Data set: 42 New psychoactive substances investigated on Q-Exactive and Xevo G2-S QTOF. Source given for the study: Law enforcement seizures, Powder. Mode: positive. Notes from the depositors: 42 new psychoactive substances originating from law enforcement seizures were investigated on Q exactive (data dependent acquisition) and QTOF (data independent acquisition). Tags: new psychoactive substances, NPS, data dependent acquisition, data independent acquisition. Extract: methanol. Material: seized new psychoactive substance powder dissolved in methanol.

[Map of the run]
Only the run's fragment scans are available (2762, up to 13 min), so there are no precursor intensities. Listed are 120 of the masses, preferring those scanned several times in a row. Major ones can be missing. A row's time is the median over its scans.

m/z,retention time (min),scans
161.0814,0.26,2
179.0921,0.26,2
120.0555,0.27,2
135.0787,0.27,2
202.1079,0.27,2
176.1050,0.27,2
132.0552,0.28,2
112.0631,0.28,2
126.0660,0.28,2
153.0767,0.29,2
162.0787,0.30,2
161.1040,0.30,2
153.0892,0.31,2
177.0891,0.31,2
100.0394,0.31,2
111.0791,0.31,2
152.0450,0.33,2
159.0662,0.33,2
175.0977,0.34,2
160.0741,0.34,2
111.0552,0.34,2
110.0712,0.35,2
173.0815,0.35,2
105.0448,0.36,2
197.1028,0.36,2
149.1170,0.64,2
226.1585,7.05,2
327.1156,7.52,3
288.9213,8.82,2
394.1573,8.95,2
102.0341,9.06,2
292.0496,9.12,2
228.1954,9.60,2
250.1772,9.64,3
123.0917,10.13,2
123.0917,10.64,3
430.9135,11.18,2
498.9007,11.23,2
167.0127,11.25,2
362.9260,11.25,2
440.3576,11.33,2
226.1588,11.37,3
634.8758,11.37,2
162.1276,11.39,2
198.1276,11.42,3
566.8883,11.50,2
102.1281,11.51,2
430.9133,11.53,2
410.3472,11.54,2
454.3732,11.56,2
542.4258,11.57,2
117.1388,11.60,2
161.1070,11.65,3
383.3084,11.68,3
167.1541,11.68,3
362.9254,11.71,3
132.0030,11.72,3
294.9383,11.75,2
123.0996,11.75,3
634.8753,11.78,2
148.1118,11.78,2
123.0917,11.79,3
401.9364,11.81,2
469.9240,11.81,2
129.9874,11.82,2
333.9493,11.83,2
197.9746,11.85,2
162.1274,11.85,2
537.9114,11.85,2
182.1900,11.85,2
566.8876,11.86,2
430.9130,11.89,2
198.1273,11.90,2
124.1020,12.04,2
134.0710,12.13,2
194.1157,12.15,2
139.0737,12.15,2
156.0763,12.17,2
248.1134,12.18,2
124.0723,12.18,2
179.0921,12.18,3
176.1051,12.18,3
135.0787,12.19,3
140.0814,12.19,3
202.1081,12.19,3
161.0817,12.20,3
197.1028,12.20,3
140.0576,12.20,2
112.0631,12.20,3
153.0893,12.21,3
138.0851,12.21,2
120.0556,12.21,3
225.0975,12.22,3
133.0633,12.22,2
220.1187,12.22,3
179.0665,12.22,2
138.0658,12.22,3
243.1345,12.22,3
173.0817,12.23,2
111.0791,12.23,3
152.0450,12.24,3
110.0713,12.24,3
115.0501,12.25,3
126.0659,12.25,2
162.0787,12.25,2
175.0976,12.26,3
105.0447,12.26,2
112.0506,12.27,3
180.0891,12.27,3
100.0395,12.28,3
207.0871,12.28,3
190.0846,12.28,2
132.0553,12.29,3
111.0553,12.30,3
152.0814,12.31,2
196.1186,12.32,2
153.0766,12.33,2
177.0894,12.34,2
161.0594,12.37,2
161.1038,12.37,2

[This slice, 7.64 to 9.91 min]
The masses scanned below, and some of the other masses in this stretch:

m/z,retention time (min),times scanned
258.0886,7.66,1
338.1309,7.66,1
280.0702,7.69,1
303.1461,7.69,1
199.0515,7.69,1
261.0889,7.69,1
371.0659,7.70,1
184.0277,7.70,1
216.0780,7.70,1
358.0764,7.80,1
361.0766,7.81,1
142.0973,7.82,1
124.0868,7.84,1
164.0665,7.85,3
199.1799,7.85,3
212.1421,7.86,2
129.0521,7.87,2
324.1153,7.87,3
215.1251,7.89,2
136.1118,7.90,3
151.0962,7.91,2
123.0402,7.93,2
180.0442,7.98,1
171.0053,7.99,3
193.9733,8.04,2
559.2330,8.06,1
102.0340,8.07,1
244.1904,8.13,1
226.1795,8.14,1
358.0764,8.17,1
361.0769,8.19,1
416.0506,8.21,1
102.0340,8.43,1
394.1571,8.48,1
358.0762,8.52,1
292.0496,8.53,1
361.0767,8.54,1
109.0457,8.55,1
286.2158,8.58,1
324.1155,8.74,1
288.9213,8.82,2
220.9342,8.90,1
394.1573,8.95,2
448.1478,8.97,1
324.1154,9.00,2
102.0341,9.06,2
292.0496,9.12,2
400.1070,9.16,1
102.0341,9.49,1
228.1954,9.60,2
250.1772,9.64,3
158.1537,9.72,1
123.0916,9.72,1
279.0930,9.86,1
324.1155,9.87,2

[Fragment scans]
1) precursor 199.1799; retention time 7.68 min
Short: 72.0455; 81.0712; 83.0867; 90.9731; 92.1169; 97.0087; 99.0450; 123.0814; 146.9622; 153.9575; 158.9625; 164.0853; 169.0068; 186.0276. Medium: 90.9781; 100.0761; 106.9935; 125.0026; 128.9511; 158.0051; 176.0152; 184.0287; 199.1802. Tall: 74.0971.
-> C11H23N2O+; most likely C11H22N2O as [M+H]+. No structure assigned.

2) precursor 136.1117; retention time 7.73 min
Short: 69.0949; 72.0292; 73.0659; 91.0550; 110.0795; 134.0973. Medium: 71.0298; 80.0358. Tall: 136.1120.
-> Composition C9H14N+; not identified further.

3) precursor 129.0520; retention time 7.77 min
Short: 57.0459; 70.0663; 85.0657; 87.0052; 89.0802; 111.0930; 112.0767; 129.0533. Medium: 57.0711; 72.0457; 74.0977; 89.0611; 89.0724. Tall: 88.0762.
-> By mass alone: 89.0611 C4H9O2+, 57.0711 C4H9+. Formula: undetermined. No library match.

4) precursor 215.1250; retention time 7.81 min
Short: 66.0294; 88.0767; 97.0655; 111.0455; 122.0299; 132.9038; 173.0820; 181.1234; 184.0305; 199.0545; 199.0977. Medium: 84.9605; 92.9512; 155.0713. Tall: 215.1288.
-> Formula: undetermined. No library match.

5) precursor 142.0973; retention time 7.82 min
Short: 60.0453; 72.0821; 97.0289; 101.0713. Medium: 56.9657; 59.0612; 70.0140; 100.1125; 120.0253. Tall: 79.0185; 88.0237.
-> C6H12N3O+; most likely C6H11N3O as [M+H]+. No structure assigned. Some main peaks are unassigned, so the spectrum may be mixed.

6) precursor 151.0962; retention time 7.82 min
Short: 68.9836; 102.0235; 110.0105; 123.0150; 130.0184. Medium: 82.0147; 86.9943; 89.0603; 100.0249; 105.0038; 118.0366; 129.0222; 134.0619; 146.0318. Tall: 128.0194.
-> Composition C6H15O4+; not identified further. Some main peaks are unassigned, so the spectrum may be mixed.

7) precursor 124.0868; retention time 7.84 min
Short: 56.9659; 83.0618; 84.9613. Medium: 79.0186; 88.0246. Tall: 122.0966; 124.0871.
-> Tentative composition C6H10N3+.

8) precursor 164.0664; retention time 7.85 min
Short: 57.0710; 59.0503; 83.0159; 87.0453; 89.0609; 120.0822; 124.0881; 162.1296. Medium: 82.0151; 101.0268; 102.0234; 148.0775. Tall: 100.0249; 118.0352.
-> Reads as magnesium adduct ion (MgC6H10N3O+).

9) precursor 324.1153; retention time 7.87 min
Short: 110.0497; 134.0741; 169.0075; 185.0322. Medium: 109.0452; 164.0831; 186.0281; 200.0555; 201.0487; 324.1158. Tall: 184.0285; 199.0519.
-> Likely 25C-NBF, COc1cc(CCNCc2ccccc2F)c(OC)cc1Cl (C17H19ClFNO2, [M+H]+). Likely class: Benzene and substituted derivatives.
Structure candidates for C17H19ClFNO2 [M+H]+, most likely first: 25C-NBF, COc1cc(CCNCc2ccccc2F)c(OC)cc1Cl: 74%; none of these: 26%
Assigned peaks: 109.0452 = C7H6F+ fluorobenzyl; 164.0831 = C7H15ClNO+; 199.0519 = C10H12ClO2+ from *CCc1cc(OC)c(Cl)cc1OC; 324.1158 = C17H20ClFNO2+ precursor

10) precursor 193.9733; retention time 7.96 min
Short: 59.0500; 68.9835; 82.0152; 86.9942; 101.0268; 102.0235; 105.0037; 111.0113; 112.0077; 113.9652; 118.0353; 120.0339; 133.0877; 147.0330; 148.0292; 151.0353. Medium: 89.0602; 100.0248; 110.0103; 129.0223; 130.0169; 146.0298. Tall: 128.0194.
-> Formula: undetermined. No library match.

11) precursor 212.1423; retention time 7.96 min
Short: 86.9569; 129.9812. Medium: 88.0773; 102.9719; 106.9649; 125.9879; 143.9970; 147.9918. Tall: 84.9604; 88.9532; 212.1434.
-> Tentative composition C13H19NNa+. This ion alone may not settle the call. Some main peaks are unassigned, so the spectrum may be mixed.

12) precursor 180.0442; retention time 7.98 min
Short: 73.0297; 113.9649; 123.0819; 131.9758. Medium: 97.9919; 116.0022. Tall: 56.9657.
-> Reads as calcium adduct ion (CaC6H10N3O+).

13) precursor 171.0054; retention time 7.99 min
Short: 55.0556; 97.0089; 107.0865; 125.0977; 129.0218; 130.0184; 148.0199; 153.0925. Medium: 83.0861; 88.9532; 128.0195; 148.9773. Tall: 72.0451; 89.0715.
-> Formula: undetermined. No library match.

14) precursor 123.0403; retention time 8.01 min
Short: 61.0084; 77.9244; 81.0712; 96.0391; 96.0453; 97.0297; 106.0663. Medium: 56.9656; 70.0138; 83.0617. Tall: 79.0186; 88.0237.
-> Formula: undetermined. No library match.

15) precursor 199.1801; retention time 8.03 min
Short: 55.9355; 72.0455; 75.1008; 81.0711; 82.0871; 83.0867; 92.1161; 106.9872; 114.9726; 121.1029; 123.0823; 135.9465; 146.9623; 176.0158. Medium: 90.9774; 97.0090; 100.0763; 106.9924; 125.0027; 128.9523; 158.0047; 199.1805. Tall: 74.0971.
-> C11H23N2O+; most likely C11H22N2O as [M+H]+. No structure assigned.

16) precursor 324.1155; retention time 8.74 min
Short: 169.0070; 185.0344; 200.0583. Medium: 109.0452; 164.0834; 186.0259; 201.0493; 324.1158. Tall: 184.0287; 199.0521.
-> Likely 25C-NBF, COc1cc(CCNCc2ccccc2F)c(OC)cc1Cl (C17H19ClFNO2, [M+H]+). Likely class: Benzene and substituted derivatives.
Structure candidates for C17H19ClFNO2 [M+H]+, most likely first: 25C-NBF, COc1cc(CCNCc2ccccc2F)c(OC)cc1Cl: 74%; none of these: 26%
Assigned peaks: 109.0452 = C7H6F+ fluorobenzyl; 164.0834 = C7H15ClNO+; 169.0070 = C8H6ClO2+; 199.0521 = C10H12ClO2+ from *CCc1cc(OC)c(Cl)cc1OC; 201.0493 = C10H11ClFO+; 324.1158 = C17H20ClFNO2+ precursor

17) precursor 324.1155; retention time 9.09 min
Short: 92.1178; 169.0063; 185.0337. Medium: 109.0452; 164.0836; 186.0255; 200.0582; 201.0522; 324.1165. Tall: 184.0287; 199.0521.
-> Likely 25C-NBF, COc1cc(CCNCc2ccccc2F)c(OC)cc1Cl (C17H19ClFNO2, [M+H]+). Likely class: Benzene and substituted derivatives.
Structure candidates for C17H19ClFNO2 [M+H]+, most likely first: 25C-NBF, COc1cc(CCNCc2ccccc2F)c(OC)cc1Cl: 74%; none of these: 26%
Assigned peaks: 109.0452 = C7H6F+ fluorobenzyl; 164.0836 = C7H15ClNO+; 169.0063 = C8H6ClO2+; 199.0521 = C10H12ClO2+ from *CCc1cc(OC)c(Cl)cc1OC; 324.1165 = C17H20ClFNO2+ precursor

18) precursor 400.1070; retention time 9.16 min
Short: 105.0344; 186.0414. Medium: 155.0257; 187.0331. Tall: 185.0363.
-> Formula: undetermined. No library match.

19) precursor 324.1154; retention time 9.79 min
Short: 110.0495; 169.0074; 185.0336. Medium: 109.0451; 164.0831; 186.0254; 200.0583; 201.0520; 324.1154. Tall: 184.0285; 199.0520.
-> Likely 25C-NBF, COc1cc(CCNCc2ccccc2F)c(OC)cc1Cl (C17H19ClFNO2, [M+H]+). Likely class: Benzene and substituted derivatives.
Structure candidates for C17H19ClFNO2 [M+H]+, most likely first: 25C-NBF, COc1cc(CCNCc2ccccc2F)c(OC)cc1Cl: 74%; none of these: 26%
Assigned peaks: 109.0451 = C7H6F+ fluorobenzyl; 164.0831 = C7H15ClNO+; 169.0074 = C8H6ClO2+; 199.0520 = C10H12ClO2+ from *CCc1cc(OC)c(Cl)cc1OC; 324.1154 = C17H20ClFNO2+ precursor

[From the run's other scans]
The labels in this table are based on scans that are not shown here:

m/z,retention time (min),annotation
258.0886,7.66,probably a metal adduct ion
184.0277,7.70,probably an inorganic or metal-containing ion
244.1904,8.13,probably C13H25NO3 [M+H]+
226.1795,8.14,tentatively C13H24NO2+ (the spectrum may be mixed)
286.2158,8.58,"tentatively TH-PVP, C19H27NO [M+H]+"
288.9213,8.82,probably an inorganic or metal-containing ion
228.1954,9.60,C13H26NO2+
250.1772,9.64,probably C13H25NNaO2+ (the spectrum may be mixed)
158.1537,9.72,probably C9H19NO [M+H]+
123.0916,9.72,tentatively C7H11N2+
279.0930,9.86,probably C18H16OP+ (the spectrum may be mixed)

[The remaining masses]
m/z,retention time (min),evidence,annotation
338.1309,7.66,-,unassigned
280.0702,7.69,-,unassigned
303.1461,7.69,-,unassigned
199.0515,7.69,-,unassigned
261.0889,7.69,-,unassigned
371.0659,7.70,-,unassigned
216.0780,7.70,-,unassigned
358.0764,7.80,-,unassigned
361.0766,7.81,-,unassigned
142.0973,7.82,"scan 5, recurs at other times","probably C6H11N3O [M+H]+ (the spectrum may be mixed) (perhaps background, or a peak's tail)"
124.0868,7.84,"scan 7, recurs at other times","tentatively C6H10N3+ (perhaps background, or a peak's tail)"
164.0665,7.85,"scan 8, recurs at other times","probably a magnesium adduct ion (perhaps background, or a peak's tail)"
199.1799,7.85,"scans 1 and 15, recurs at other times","probably C11H22N2O [M+H]+ (perhaps background, or a peak's tail)"
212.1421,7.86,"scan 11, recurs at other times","tentatively C13H19NNa+ (the spectrum may be mixed) (perhaps background, or a peak's tail)"
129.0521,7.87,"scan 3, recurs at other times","unassigned (perhaps background, or a peak's tail)"
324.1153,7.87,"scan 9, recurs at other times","likely 25C-NBF, C17H19ClFNO2 [M+H]+ (perhaps background, or a peak's tail)"
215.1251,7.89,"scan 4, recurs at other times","unassigned (perhaps background, or a peak's tail)"
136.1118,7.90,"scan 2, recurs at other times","probably C9H14N+ (perhaps background, or a peak's tail)"
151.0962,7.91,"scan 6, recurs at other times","probably C6H15O4+ (the spectrum may be mixed) (perhaps background, or a peak's tail)"
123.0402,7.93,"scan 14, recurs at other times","unassigned (perhaps background, or a peak's tail)"
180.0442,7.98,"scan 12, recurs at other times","probably a calcium adduct ion (perhaps background, or a peak's tail)"
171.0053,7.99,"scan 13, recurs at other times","unassigned (perhaps background, or a peak's tail)"
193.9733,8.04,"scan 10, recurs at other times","unassigned (perhaps background, or a peak's tail)"
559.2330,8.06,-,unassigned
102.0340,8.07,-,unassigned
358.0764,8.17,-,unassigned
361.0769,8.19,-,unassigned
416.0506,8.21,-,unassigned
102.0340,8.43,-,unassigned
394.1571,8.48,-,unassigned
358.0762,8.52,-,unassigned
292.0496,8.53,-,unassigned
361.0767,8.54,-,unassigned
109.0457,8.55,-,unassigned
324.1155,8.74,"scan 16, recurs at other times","likely 25C-NBF, C17H19ClFNO2 [M+H]+ (perhaps background, or a peak's tail)"
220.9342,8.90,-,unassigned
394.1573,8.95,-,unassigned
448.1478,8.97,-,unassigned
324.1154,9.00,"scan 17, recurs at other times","likely 25C-NBF, C17H19ClFNO2 [M+H]+ (perhaps background, or a peak's tail)"
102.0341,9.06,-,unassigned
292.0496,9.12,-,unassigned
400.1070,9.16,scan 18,unassigned
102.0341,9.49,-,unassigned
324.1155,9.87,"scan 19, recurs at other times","likely 25C-NBF, C17H19ClFNO2 [M+H]+ (perhaps background, or a peak's tail)"